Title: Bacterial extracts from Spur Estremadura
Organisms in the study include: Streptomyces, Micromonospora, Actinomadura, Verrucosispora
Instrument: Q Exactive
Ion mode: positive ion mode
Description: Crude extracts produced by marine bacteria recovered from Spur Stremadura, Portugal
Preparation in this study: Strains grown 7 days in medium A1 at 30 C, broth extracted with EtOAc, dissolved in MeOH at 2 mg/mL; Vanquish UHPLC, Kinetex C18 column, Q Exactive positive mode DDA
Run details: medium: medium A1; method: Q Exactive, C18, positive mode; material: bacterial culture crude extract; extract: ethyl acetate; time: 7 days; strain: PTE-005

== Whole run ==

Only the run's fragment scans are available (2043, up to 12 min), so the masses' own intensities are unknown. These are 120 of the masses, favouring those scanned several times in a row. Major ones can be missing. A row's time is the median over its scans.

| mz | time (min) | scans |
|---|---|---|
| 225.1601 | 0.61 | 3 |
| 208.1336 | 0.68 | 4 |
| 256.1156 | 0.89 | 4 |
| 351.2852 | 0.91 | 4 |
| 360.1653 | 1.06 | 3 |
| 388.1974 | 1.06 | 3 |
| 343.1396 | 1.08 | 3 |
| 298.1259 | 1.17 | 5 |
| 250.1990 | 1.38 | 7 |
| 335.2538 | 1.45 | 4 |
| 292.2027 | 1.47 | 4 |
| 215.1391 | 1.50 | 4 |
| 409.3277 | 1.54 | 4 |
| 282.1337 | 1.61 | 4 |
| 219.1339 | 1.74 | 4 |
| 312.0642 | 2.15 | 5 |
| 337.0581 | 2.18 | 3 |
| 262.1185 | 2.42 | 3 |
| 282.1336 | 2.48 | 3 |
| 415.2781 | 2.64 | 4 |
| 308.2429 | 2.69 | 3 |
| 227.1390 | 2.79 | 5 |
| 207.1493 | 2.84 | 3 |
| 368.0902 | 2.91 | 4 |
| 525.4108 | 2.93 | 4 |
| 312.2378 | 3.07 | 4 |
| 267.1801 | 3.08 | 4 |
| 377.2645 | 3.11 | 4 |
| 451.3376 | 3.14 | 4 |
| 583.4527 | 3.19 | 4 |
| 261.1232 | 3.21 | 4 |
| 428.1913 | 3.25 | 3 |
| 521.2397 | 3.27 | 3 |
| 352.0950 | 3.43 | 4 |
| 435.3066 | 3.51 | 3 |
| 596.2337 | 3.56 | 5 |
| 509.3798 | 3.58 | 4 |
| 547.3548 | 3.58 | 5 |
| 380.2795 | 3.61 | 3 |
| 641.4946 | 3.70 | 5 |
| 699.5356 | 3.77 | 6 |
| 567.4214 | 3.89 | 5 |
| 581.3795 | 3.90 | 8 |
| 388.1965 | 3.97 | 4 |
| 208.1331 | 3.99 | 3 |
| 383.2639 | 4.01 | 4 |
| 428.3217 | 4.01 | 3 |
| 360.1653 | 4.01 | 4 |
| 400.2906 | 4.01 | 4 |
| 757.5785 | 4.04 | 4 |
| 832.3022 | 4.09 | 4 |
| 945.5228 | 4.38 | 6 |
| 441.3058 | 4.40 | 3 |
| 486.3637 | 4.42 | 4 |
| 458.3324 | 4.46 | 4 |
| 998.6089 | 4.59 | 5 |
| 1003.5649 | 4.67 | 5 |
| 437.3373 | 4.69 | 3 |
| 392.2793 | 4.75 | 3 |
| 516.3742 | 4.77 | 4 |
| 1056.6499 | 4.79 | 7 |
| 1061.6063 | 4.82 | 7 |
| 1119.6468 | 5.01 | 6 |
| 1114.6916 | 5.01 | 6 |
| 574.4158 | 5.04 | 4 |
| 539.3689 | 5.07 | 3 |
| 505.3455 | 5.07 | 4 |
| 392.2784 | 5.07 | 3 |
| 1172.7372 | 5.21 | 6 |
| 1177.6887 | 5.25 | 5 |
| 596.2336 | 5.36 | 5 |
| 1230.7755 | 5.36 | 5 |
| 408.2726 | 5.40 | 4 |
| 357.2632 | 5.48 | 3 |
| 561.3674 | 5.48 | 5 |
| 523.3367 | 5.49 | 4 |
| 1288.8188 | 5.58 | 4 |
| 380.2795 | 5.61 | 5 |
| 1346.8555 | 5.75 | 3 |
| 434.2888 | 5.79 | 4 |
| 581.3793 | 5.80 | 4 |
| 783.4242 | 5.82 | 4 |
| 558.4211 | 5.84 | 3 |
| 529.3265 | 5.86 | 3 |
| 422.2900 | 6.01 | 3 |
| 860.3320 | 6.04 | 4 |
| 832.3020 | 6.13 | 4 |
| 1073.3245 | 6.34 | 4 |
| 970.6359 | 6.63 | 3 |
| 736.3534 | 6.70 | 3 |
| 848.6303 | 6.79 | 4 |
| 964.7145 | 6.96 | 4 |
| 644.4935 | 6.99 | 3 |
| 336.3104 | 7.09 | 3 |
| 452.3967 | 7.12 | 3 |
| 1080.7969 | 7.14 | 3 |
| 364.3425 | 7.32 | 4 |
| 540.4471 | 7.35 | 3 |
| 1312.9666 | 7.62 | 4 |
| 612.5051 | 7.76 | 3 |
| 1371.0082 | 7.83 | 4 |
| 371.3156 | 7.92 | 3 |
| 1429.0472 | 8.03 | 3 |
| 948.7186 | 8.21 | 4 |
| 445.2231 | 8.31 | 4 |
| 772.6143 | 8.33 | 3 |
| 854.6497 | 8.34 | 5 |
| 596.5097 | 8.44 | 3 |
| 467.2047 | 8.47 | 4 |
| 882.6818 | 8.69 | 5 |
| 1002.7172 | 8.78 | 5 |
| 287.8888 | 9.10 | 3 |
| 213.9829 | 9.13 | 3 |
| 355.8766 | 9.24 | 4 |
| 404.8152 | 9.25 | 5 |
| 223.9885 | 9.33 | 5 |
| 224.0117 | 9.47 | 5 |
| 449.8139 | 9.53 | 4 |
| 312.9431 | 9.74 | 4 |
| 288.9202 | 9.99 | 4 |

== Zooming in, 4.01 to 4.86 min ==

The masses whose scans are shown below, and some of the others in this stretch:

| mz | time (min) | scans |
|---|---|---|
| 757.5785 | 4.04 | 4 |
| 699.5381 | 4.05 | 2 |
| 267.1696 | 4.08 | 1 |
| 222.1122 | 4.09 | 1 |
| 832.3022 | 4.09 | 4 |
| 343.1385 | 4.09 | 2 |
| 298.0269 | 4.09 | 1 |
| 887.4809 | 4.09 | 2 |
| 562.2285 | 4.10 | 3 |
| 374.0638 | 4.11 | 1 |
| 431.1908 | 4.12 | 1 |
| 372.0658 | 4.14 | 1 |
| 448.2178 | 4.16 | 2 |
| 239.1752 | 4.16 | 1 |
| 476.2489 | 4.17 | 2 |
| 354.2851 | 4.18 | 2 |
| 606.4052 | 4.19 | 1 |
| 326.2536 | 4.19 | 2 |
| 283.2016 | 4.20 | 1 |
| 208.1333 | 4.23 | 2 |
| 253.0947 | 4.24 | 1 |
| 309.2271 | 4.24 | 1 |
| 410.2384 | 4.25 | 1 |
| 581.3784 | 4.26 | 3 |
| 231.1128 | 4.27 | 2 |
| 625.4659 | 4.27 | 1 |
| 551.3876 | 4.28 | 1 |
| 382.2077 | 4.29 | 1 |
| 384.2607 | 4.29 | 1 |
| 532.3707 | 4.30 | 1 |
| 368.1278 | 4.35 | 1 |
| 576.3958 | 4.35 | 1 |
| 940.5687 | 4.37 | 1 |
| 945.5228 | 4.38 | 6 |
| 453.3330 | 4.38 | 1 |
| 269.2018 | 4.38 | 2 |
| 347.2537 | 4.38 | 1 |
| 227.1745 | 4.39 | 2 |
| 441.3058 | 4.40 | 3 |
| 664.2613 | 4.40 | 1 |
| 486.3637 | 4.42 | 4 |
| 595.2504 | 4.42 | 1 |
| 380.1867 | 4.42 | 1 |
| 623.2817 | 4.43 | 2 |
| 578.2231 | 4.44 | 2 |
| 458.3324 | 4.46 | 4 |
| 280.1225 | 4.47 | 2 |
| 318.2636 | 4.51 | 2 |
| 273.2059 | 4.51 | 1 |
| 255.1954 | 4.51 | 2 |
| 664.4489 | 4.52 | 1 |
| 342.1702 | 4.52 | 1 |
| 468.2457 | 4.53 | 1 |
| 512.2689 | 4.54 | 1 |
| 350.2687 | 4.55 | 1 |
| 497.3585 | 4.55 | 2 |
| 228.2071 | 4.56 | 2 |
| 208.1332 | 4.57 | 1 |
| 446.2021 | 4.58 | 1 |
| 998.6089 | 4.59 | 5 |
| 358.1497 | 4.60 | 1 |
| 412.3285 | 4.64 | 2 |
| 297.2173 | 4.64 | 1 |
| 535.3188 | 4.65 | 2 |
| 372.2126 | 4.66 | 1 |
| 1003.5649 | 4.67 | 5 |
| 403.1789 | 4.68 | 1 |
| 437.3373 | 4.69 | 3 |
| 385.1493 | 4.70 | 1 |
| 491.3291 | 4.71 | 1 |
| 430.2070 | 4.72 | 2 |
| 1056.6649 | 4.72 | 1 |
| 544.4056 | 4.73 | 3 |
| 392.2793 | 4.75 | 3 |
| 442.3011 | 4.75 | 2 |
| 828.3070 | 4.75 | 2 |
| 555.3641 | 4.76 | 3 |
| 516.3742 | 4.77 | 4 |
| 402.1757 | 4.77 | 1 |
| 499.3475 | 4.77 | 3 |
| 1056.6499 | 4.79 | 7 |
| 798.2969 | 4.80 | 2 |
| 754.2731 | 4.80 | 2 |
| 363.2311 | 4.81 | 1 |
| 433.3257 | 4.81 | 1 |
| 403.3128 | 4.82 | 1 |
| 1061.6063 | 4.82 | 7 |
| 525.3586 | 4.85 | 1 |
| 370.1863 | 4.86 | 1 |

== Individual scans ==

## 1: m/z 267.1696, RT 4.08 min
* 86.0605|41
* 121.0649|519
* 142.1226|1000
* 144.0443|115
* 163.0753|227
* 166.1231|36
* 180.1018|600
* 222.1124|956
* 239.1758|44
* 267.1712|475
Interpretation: Mass differences fit C2H7N to 222.1124. Low-mass fragments fit 142.1226 C8H16NO+, 121.0649 C8H9O+. Candidate ion formulas, none certain: C14H23N2O3+ 0.33. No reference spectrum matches.

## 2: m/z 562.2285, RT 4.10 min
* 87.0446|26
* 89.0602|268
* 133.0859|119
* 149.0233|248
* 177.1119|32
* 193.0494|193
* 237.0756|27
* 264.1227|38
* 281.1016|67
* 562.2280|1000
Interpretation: Candidate ion formulas, none certain: C28H36NO11+ 0.82. If C28H36NO11+: peaks explained: 281.1016 C14H17O6+, 264.1227 C14H18NO4+, 237.0756 C12H13O5+, 193.0494 C10H9O4+, 177.1119 C8H17O4+, 149.0233 C8H5O3+, 133.0859 C6H13O3+, 89.0602 C4H9O2+, 87.0446 C4H7O2+. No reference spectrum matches.

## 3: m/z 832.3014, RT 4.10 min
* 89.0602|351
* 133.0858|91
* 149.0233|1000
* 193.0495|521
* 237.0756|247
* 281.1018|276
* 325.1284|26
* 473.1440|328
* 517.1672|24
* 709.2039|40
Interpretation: Likely formula C40H46O18 ([M+NH4]+, ion C40H50NO18+). Estimated probability 0.83.
Ranked candidates for C40H46O18 [M+NH4]+:
- O=C(OCCOCCO)c1ccc(C(=O)OCCOCCOC(=O)c2ccc(C(=O)OCCOCCOC(=O)c3ccc(C(=O)OCCOCCO)cc3)cc2)cc1, p=10%
- O=C(OCCOCCO)c1ccccc1C(=O)OCCOCCOC(=O)c1ccccc1C(=O)OCCOCCOC(=O)c1ccccc1C(=O)OCCOCCO (in silico), p=6%
- O=C(OCCOCCOCCO)c1ccccc1C(=O)OCCOC(=O)c1ccccc1C(=O)OCCOC(=O)c1ccccc1C(=O)OCCOCCOCCO (in silico), p=3%
- not listed, p=81%
Annotated peaks:
- 89.0602: C4H9O2+
- 133.0858: C6H13O3+
- 149.0233: C8H5O3+
- 193.0495: C10H9O4+
- 237.0756: C12H13O5+
- 281.1018: C14H17O6+
- 473.1440: C24H25O10+

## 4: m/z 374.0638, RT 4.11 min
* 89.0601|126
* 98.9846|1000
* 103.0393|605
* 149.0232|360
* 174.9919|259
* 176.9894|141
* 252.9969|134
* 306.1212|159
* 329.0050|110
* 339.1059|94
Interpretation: Low-mass fragments fit 103.0393 C4H7O3+, 89.0601 C4H9O2+. Formula: undetermined. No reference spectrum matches.

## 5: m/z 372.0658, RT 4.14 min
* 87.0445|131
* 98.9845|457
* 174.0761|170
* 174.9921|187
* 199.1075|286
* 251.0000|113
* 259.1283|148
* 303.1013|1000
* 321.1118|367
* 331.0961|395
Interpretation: Low-mass fragments fit 87.0445 C4H7O2+. Formula: undetermined. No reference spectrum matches.

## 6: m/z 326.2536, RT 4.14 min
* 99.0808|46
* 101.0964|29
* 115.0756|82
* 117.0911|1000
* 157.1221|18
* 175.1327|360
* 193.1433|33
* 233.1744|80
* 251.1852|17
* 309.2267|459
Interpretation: [M+NH4]+ of C15H32O6; a weak lead is PPG (5), CC(O)COC(C)COC(C)COC(C)COC(C)CO or something close to it. Estimated probability 0.57.
Ranked candidates for C15H32O6 [M+NH4]+:
- PPG (5), CC(O)COC(C)COC(C)COC(C)COC(C)CO, p=33%
- OCCCOCCCOCCCOCCCOCCCO, p=22%
- CC(O)COCC(C)OCC(C)OCC(C)OCC(C)O (in silico), p=6%
- CC(O)COC(C)COCC(C)OCC(C)OCC(C)O, p=4%
- CC(O)COCC(C)OC(C)COCC(C)OC(C)CO, p=3%
- not listed, p=32%
Annotated peaks:
- 99.0808: C6H11O+
- 115.0756: C6H11O2+
- 117.0911: C6H13O2+
- 175.1327: C9H19O3+
- 233.1744: C12H25O4+
- 309.2267: C15H33O6+ (NH3 lost)

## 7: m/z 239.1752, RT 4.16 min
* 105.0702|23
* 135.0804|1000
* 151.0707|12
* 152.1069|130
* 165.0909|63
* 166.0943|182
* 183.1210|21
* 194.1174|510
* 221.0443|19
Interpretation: Likely formula C13H19NO2 ([M+NH4]+, ion C13H23N2O2+). Estimated probability 0.71.
Ranked candidates for C13H19NO2 [M+NH4]+:
- N-[2-(4-methoxyphenyl)ethyl]butanamide, CCCC(=O)NCCc1ccc(OC)cc1, p=39%
- not listed, p=61%
Annotated peaks:
- 135.0804: C9H11O+
- 152.1069: C9H14NO+ (C4H9NO lost)
- 165.0909: C10H13O2+ (C3H10N2 lost)
- 194.1174: C11H16NO2+ (C2H7N lost)

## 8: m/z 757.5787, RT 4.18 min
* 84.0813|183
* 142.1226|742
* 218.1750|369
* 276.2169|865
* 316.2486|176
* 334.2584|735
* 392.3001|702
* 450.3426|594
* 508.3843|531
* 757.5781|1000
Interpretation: Low-mass fragments fit 142.1226 C8H16NO+, 84.0813 C5H10N+. Formula: undetermined. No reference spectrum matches.

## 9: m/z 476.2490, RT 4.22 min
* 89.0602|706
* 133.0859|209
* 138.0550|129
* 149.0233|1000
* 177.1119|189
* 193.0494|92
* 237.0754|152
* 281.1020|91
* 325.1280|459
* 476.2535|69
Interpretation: Likely formula C22H34O10 ([M+NH4]+, ion C22H38NO10+). Estimated probability 0.85.
Ranked candidates for C22H34O10 [M+NH4]+:
- CCOCCOCCOCCOC(=O)c1ccccc1C(=O)OCCOCCOCCO (in silico), p=7%
- CCOCCOCCOC(=O)c1ccccc1C(=O)OCCOCCOCCOCCO (in silico), p=5%
- not listed, p=88%
Annotated peaks:
- 89.0602: C4H9O2+
- 133.0859: C6H13O3+
- 149.0233: C8H5O3+
- 177.1119: C8H17O4+
- 193.0494: C10H9O4+
- 237.0754: C12H13O5+
- 476.2535: precursor

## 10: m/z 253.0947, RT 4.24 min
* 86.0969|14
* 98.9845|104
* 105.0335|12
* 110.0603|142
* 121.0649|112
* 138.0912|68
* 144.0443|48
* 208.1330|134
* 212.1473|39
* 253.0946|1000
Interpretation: Likely N-[2-(1H-indol-3-yl)-2-oxoethyl]propanamide, CCC(=O)NCC(=O)c1c[nH]c2ccccc12 (C13H14N2O2, [M+Na]+). Another ion of the same compound would help confirm this. Estimated probability 0.71.
Annotated peaks:
- 105.0335: C7H5O+
- 110.0603: C6H8NO+
- 121.0649: C8H9O+
- 138.0912: C8H12NO+
- 144.0443: C9H6NO+
- 253.0946: precursor

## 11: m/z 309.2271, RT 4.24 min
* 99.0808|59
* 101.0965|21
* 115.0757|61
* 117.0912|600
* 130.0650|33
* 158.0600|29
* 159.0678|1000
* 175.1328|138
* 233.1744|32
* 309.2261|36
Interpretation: Elutes with scan 6, and together they fit one molecule, C15H32O6, as [M+NH4]+ there and [M+H]+ here. The ion is then C15H33O6+.

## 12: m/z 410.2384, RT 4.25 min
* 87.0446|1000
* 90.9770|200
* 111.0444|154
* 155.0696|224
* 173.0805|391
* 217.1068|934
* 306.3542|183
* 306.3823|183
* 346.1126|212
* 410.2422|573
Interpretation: Candidate ion formulas, none certain: C18H36NO9+ 0.55. If C18H36NO9+: assigned product ions: 217.1068 C10H17O5+, 173.0805 C8H13O4+, 155.0696 C8H11O3+, 111.0444 C6H7O2+, 87.0446 C4H7O2+. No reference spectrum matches.

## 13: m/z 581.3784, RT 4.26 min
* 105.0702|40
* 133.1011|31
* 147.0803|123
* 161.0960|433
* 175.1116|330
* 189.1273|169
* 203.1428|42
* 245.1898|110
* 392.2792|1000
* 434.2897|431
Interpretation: Candidate ion formulas, none certain: C31H53N2O8+ 0.22. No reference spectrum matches.

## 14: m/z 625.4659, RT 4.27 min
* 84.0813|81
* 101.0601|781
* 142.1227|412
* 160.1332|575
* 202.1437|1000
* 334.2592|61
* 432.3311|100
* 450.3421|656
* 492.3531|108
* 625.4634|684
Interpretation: Low-mass fragments fit 160.1332 C8H18NO2+, 142.1227 C8H16NO+, 101.0601 C5H9O2+, 84.0813 C5H10N+. Formula: undetermined. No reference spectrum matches.

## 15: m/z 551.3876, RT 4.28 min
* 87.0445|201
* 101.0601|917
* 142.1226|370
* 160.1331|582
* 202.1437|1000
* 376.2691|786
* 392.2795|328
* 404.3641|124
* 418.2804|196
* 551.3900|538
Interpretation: Low-mass fragments fit 160.1331 C8H18NO2+, 142.1226 C8H16NO+, 101.0601 C5H9O2+, 87.0445 C4H7O2+. Formula: undetermined. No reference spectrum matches.

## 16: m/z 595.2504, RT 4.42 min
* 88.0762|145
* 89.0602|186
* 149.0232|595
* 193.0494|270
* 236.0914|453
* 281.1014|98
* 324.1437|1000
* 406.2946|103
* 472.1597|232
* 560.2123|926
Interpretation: Tentative composition C28H39N2O12+. Another ion of the same compound would help confirm this. Estimated probability 0.84.
Annotated peaks:
- 88.0762: C4H10NO+
- 89.0602: C4H9O2+
- 149.0232: C8H5O3+
- 193.0494: C10H9O4+
- 236.0914: C12H14NO4+
- 281.1014: C14H17O6+
- 324.1437: C16H22NO6+
- 472.1597: C21H28O12+•
- 560.2123: C28H34NO11+ (H2O + NH3 lost)

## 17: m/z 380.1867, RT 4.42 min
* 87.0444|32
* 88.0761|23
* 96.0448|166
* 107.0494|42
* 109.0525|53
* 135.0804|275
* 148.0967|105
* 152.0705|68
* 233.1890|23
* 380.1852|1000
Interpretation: Low-mass fragments fit 152.0705 C8H10NO2+, 148.0967 C6H14NO3+, 135.0804 C9H11O+, 107.0494 C7H7O+, 96.0448 C5H6NO+, 88.0761 C4H10NO+, 87.0444 C4H7O2+. Candidate ion formulas, none certain: C23H26NO4+ 0.32. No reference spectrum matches.

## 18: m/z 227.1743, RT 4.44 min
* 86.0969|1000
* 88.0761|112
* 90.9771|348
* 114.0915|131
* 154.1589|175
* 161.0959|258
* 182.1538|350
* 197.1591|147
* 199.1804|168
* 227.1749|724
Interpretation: Likely formula C12H22N2O2 ([M+H]+, ion C12H23N2O2+). Estimated probability 0.73. Likely class: Carboxylic acids and derivatives.
Ranked candidates for C12H22N2O2 [M+H]+:
- Cyclo(L-leucyl-leucyl), CC(C)CC1NC(=O)C(CC(C)C)NC1=O, p=44%
- Cyclo-(Leu-Ile), CCC(C)C1N=C(O)C(CC(C)C)N=C1O, p=10%
- cyclo(L-isoleucyl-isoleucyl), CCC(C)C1NC(=O)C(C(C)CC)NC1=O, p=6%
- not listed, p=40%
Annotated peaks:
- 86.0969: C5H12N+
- 88.0761: C4H10NO+
- 114.0915: C6H12NO+
- 154.1589: C10H20N+ (C2H3NO2 lost)
- 182.1538: C11H20NO+ (CH3NO lost)
- 199.1804: C11H23N2O+ (CO lost)
- 227.1749: precursor

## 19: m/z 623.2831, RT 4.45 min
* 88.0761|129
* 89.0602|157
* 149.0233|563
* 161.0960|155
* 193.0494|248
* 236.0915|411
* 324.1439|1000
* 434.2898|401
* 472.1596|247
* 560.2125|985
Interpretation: Low-mass fragments fit 89.0602 C4H9O2+, 88.0761 C4H10NO+. Formula: undetermined. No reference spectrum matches.

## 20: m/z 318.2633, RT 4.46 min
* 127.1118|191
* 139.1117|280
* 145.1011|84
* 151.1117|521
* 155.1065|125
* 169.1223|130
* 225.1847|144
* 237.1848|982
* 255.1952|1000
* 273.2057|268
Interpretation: Likely formula C17H32O4 ([M+NH4]+, ion C17H36NO4+). Estimated probability 0.84.
Annotated peaks:
- 127.1118: C8H15O+
- 139.1117: C9H15O+
- 145.1011: C11H13+
- 151.1117: C10H15O+
- 155.1065: C9H15O2+
- 169.1223: C10H17O2+
- 225.1847: C14H25O2+
- 237.1848: C15H25O2+
- 255.1952: C15H27O3+
- 273.2057: C15H29O4+ (C2H7N lost)

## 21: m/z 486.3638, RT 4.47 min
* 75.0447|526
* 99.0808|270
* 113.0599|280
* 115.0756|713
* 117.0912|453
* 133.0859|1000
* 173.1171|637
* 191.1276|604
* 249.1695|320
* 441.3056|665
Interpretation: Tentative composition C23H52NO9+. Estimated probability 0.65.
Annotated peaks:
- 75.0447: C3H7O2+
- 99.0808: C6H11O+
- 113.0599: C6H9O2+
- 115.0756: C6H11O2+
- 117.0912: C6H13O2+
- 133.0859: C6H13O3+
- 173.1171: C9H17O3+
- 191.1276: C9H19O4+
- 249.1695: C12H25O5+
- 441.3056: C21H45O9+ (C2H7N lost)

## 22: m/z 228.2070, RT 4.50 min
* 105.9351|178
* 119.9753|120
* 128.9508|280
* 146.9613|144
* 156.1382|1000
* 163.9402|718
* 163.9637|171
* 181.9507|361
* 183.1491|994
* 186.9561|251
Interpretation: Tentative composition C12H26N3O+. This scan alone may not settle the call. Much of the strong signal is not assigned to this ion.

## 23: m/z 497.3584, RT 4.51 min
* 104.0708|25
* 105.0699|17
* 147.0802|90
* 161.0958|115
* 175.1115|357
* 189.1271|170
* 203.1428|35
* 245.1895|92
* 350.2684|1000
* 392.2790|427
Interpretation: Likely formula C27H48N2O6 ([M+H]+, ion C27H49N2O6+). Estimated probability 0.72.
Ranked candidates for C27H48N2O6 [M+H]+:
- CCCCCCCCCc1cc(CN(CCO)CCO)c(O)c(CN(CCO)CCOC(C)=O)c1 (in silico), p=19%
- not listed, p=81%
Annotated peaks:
- 147.0802: C10H11O+
- 161.0958: C11H13O+
- 175.1115: C12H15O+
- 189.1271: C13H17O+
- 245.1895: C17H25O+
- 350.2684: C21H36NO3+
- 392.2790: C23H38NO4+

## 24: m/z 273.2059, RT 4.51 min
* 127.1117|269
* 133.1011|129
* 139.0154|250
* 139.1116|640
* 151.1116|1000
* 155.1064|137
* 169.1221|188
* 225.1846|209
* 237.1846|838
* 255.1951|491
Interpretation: Likely formula C15H28O4 ([M+H]+, ion C15H29O4+). Estimated probability 0.85.
Annotated peaks:
- 127.1117: C8H15O+
- 133.1011: C10H13+
- 139.1116: C9H15O+
- 155.1064: C9H15O2+
- 169.1221: C10H17O2+
- 225.1846: C14H25O2+ (CH4O2 lost)
- 237.1846: C15H25O2+ (2 H2O lost)
- 255.1951: C15H27O3+ (H2O lost)

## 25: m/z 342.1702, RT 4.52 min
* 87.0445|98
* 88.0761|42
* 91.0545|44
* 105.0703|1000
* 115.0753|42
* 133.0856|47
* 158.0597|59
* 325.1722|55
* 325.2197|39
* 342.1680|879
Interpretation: Candidate ion formulas, none certain: C20H24NO4+ 0.85. If C20H24NO4+: assigned ions: 158.0597 C10H8NO+, 115.0753 C6H11O2+, 105.0703 C8H9+, 91.0545 C7H7+, 88.0761 C4H10NO+, 87.0445 C4H7O2+. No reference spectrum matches.

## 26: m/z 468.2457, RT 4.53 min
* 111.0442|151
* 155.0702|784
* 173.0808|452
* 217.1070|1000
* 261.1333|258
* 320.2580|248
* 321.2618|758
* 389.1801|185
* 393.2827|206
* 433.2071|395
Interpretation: Low-mass fragments fit 155.0702 C8H11O3+, 111.0442 C6H7O2+. Formula: undetermined. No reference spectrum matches.

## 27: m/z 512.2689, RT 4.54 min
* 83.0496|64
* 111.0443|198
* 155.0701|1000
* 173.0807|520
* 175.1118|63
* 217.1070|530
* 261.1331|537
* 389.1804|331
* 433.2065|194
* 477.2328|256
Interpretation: Tentative composition C22H42NO12+. Estimated probability 0.55.
Ranked candidates for C22H38O12 [M+NH4]+:
- O=C(CCCCC(=O)OCCOC(=O)CCCCC(=O)OCCOCCO)OCCOCCO (in silico), p=15%
- not listed, p=85%
Annotated peaks:
- 83.0496: C5H7O+
- 111.0443: C6H7O2+
- 155.0701: C8H11O3+
- 173.0807: C8H13O4+
- 175.1118: C12H15O+
- 217.1070: C10H17O5+
- 261.1331: C12H21O6+
- 433.2065: C20H33O10+
- 477.2328: C22H37O11+ (H2O + NH3 lost)

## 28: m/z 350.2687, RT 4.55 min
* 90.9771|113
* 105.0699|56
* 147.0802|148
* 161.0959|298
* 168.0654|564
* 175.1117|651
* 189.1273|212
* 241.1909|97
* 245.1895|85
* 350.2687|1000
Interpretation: Tentative composition C21H36NO3+. Estimated probability 0.77.
Annotated peaks:
- 105.0699: C8H9+
- 147.0802: C10H11O+
- 161.0959: C11H13O+
- 168.0654: C8H10NO3+
- 175.1117: C12H15O+
- 189.1273: C13H17O+
- 245.1895: C17H25O+
- 350.2687: precursor

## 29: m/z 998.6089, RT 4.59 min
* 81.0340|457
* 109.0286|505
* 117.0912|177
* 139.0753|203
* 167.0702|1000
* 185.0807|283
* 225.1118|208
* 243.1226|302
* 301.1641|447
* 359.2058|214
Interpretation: Low-mass fragments fit 117.0912 C6H13O2+, 109.0286 C6H5O2+, 81.0340 C5H5O+. Formula: undetermined. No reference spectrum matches.

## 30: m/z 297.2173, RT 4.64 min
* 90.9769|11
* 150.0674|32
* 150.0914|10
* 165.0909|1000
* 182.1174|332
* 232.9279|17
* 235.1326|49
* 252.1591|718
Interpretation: [M+NH4]+ of C16H25NO3; a weak lead is N-[2-(3,4-dimethoxyphenyl)ethyl]hexanamide, CCCCCC(=O)NCCc1ccc(OC)c(OC)c1 or something close to it. Estimated probability 0.51.
Ranked candidates for C16H25NO3 [M+NH4]+:
- N-[2-(3,4-dimethoxyphenyl)ethyl]hexanamide, CCCCCC(=O)NCCc1ccc(OC)c(OC)c1, p=41%
- N-[2-(3,4-dimethoxyphenyl)ethyl]-4-methylpentanamide, COc1ccc(CCNC(=O)CCC(C)C)cc1OC, p=5%
- not listed, p=54%
Annotated peaks:
- 165.0909: C10H13O2+
- 182.1174: C10H16NO2+
- 252.1591: C14H22NO3+ (C2H7N lost)

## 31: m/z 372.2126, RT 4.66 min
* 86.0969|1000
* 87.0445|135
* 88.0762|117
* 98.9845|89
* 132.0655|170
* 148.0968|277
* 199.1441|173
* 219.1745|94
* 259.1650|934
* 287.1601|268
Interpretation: Tentative composition C17H30N3O6+. Estimated probability 0.58.
Annotated peaks:
- 86.0969: C5H12N+
- 87.0445: C4H7O2+
- 88.0762: C4H10NO+
- 132.0655: C5H10NO3+
- 148.0968: C6H14NO3+
- 199.1441: C10H19N2O2+
- 219.1745: C15H23O+
- 259.1650: C12H23N2O4+
- 287.1601: C13H23N2O5+ (C4H7NO lost)

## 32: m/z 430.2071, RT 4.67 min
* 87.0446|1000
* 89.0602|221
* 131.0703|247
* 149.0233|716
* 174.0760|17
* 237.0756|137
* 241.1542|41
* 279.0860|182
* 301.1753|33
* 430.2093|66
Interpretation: Likely formula C20H28O9 ([M+NH4]+, ion C20H32NO9+). Estimated probability 0.86.
Annotated peaks:
- 87.0446: C4H7O2+
- 89.0602: C4H9O2+
- 131.0703: C6H11O3+
- 149.0233: C8H5O3+
- 237.0756: C12H13O5+
- 430.2093: precursor

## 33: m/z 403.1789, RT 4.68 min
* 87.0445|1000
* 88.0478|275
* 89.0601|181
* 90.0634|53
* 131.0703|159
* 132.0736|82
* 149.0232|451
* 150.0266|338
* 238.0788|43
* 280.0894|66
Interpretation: Low-mass fragments fit 131.0703 C6H11O3+, 89.0601 C4H9O2+, 87.0445 C4H7O2+. Formula: undetermined. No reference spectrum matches.

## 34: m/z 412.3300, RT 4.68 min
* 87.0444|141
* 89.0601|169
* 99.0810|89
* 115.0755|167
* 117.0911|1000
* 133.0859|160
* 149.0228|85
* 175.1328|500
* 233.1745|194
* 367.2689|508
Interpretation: Low-mass fragments fit 133.0859 C6H13O3+, 117.0911 C6H13O2+, 115.0755 C6H11O2+, 99.0810 C6H11O+, 89.0601 C4H9O2+, 87.0444 C4H7O2+. Formula: undetermined. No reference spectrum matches.

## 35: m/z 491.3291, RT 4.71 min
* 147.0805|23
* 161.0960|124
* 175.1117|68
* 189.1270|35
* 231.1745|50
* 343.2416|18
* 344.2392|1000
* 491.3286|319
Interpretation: Candidate ion formulas, none certain: C28H47N2O3S+ 0.12. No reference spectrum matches.

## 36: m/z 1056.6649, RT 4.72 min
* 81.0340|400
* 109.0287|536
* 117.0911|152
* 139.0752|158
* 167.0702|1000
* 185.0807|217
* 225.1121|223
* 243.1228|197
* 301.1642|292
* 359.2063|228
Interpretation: Low-mass fragments fit 117.0911 C6H13O2+, 109.0287 C6H5O2+, 81.0340 C5H5O+. Formula: undetermined. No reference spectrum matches.

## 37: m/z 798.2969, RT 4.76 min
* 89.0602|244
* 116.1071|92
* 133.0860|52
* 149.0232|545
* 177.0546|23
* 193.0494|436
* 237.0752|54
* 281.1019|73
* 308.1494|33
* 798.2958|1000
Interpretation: Low-mass fragments fit 133.0860 C6H13O3+, 116.1071 C6H14NO+, 89.0602 C4H9O2+. Formula: undetermined. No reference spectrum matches.

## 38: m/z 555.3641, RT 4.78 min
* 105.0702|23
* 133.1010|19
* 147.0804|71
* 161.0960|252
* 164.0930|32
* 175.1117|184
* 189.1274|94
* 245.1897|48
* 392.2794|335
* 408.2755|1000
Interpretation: Candidate ion formulas, none certain: C29H51N2O8+ 0.60. If C29H51N2O8+: fragment formulas: 408.2755 C23H38NO5+, 392.2794 C23H38NO4+, 245.1897 C17H25O+, 189.1274 C13H17O+, 175.1117 C12H15O+, 161.0960 C11H13O+, 147.0804 C10H11O+. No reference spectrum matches.

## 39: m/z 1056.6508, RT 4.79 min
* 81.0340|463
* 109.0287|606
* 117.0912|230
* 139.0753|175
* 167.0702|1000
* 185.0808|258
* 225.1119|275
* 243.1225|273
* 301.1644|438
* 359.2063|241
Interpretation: Low-mass fragments fit 117.0912 C6H13O2+, 109.0287 C6H5O2+, 81.0340 C5H5O+. Formula: undetermined. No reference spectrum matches.

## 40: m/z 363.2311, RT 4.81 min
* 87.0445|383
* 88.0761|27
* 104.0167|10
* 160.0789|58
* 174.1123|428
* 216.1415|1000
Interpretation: Low-mass fragments fit 174.1123 C8H16NO3+, 87.0445 C4H7O2+. Candidate ion formulas, none certain: C17H35N2O4S+ 0.38. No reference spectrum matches.

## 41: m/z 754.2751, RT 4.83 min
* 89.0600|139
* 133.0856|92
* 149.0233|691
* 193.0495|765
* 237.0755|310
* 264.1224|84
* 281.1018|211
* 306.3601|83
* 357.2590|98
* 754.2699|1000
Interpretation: Candidate ion formulas, none certain: C31H48NO20+ 0.67. If C31H48NO20+: assigned ions: 357.2590 C27H33+, 281.1018 C14H17O6+, 264.1224 C14H18NO4+, 237.0755 C12H13O5+, 193.0495 C10H9O4+, 149.0233 C8H5O3+, 133.0856 C6H13O3+, 89.0600 C4H9O2+. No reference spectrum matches.

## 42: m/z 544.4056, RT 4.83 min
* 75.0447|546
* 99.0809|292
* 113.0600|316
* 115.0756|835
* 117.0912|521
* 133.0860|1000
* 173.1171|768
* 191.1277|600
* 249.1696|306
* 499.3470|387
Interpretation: Likely formula C26H54O10 ([M+NH4]+, ion C26H58NO10+). Estimated probability 0.85.
Annotated peaks:
- 75.0447: C3H7O2+
- 99.0809: C6H11O+
- 113.0600: C6H9O2+
- 115.0756: C6H11O2+
- 117.0912: C6H13O2+
- 133.0860: C6H13O3+
- 173.1171: C9H17O3+
- 191.1277: C9H19O4+
- 249.1696: C12H25O5+
- 499.3470: C24H51O10+ (C2H7N lost)

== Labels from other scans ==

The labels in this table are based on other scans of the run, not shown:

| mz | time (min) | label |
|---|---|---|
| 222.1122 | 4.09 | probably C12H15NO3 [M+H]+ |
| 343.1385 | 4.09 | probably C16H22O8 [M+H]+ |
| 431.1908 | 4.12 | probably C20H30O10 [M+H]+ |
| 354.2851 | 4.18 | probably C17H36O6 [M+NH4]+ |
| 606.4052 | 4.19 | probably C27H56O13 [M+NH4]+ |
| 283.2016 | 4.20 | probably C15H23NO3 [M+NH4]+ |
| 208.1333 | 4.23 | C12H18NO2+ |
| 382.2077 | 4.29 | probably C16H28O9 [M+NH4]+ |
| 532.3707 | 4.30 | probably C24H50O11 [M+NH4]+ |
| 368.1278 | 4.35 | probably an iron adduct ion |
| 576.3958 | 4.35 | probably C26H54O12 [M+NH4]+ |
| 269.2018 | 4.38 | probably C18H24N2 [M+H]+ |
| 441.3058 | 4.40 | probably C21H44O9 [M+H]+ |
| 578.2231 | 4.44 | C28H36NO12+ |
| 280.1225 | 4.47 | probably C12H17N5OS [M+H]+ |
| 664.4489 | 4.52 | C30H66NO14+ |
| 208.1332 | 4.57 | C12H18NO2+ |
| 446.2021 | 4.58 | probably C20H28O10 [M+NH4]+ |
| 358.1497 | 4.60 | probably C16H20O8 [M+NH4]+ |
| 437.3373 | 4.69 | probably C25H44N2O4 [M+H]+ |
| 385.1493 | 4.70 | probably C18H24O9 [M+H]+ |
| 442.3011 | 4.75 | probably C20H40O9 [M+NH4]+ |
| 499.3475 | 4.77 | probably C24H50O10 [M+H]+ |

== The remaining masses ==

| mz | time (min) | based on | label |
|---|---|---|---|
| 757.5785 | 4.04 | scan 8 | not assigned |
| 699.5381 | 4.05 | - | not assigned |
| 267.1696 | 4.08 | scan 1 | not assigned |
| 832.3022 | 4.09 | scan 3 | probably C40H46O18 [M+NH4]+ |
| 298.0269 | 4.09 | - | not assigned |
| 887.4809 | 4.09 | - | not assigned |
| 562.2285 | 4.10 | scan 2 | not assigned |
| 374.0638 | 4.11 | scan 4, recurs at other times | not assigned (perhaps background, or a peak's tail) |
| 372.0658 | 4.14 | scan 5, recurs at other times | not assigned (perhaps background, or a peak's tail) |
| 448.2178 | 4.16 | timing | probably [M+NH4]+ of the molecule that gives 431.1908 (C20H30O10) |
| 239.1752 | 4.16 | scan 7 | probably C13H19NO2 [M+NH4]+ |
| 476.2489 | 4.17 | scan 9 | probably C22H34O10 [M+NH4]+ |
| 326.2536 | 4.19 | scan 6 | tentatively PPG (5) or an isomer, C15H32O6 [M+NH4]+, usually a lab contaminant |
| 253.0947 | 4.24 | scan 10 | likely N-[2-(1H-indol-3-yl)-2-oxoethyl]propanamide, C13H14N2O2 [M+Na]+ |
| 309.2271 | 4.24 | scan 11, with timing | probably [M+H]+ of the molecule that gives 326.2536 (tentatively PPG (5) or an isomer), usually a lab contaminant |
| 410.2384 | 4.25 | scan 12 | not assigned |
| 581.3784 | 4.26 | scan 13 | not assigned |
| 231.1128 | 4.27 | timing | probably [M+H]+ of the molecule that gives 253.0947 (likely N-[2-(1H-indol-3-yl)-2-oxoethyl]propanamide) |
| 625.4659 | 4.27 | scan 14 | not assigned |
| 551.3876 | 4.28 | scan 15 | not assigned |
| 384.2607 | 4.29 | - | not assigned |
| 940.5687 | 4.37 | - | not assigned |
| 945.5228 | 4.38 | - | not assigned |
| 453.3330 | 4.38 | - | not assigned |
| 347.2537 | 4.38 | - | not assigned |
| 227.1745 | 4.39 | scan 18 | probably C12H22N2O2 [M+H]+ |
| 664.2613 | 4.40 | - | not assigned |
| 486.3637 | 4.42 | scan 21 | tentatively C23H52NO9+ |
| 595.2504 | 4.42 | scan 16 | tentatively C28H39N2O12+ |
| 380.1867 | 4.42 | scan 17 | not assigned |
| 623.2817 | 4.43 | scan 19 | not assigned |
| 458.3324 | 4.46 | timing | probably [M+NH4]+ of the molecule that gives 441.3058 (C21H44O9) |
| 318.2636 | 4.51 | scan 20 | probably C17H32O4 [M+NH4]+ |
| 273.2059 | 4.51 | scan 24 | probably C15H28O4 [M+H]+ |
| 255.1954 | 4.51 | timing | probably [M+H-H2O]+ of the molecule that gives 273.2059 (C15H28O4) |
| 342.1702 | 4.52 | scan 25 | not assigned |
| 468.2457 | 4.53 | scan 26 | not assigned |
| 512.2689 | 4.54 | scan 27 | tentatively C22H42NO12+ |
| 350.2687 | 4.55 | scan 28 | tentatively C21H36NO3+ |
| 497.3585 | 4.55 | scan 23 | probably C27H48N2O6 [M+H]+ |
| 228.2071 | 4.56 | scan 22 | tentatively C12H26N3O+ (the spectrum may be mixed) |
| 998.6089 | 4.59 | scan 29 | not assigned |
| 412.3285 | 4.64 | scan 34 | not assigned |
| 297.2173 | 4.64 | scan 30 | tentatively N-[2-(3,4-dimethoxyphenyl)ethyl]hexanamide or an isomer, C16H25NO3 [M+NH4]+ |
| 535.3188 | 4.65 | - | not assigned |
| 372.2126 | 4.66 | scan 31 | tentatively C17H30N3O6+ |
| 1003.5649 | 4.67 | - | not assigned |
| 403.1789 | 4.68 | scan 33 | not assigned |
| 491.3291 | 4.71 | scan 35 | not assigned |
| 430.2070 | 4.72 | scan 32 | probably C20H28O9 [M+NH4]+ |
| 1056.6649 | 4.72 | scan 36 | not assigned |
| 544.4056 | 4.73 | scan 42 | probably C26H54O10 [M+NH4]+ |
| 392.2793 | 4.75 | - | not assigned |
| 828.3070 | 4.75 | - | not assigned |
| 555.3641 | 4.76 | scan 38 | not assigned |
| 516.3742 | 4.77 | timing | probably [M+NH4]+ of the molecule that gives 499.3475 (C24H50O10) |
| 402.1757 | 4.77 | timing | probably [M+NH4]+ of the molecule that gives 385.1493 (C18H24O9) |
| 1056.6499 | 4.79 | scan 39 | not assigned |
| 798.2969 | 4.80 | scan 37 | not assigned |
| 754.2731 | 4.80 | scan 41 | not assigned |
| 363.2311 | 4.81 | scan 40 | not assigned |
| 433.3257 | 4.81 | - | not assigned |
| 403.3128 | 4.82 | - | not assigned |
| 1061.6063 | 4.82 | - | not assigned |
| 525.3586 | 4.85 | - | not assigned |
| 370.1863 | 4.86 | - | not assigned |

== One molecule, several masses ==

- At 4.12 min, 2 masses probably come from one molecule, C20H30O10: 431.1908 [M+H]+ and 448.2178 [M+NH4]+.
- At 4.19 min, 2 masses probably come from one molecule, tentatively PPG (5) or an isomer (C15H32O6), usually a lab contaminant: 326.2536 [M+NH4]+ and 309.2271 [M+H]+.
- At 4.24 min, 2 masses probably come from one molecule, likely N-[2-(1H-indol-3-yl)-2-oxoethyl]propanamide (C13H14N2O2): 253.0947 [M+Na]+ and 231.1128 [M+H]+.
- At 4.40 min, 2 masses probably come from one molecule, C21H44O9: 441.3058 [M+H]+ and 458.3324 [M+NH4]+.
- At 4.51 min, 2 masses probably come from one molecule, C15H28O4: 273.2059 [M+H]+ and 255.1954 [M+H-H2O]+.
- At 4.70 min, 2 masses probably come from one molecule, C18H24O9: 385.1493 [M+H]+ and 402.1757 [M+NH4]+.
- At 4.77 min, 2 masses probably come from one molecule, C24H50O10: 499.3475 [M+H]+ and 516.3742 [M+NH4]+.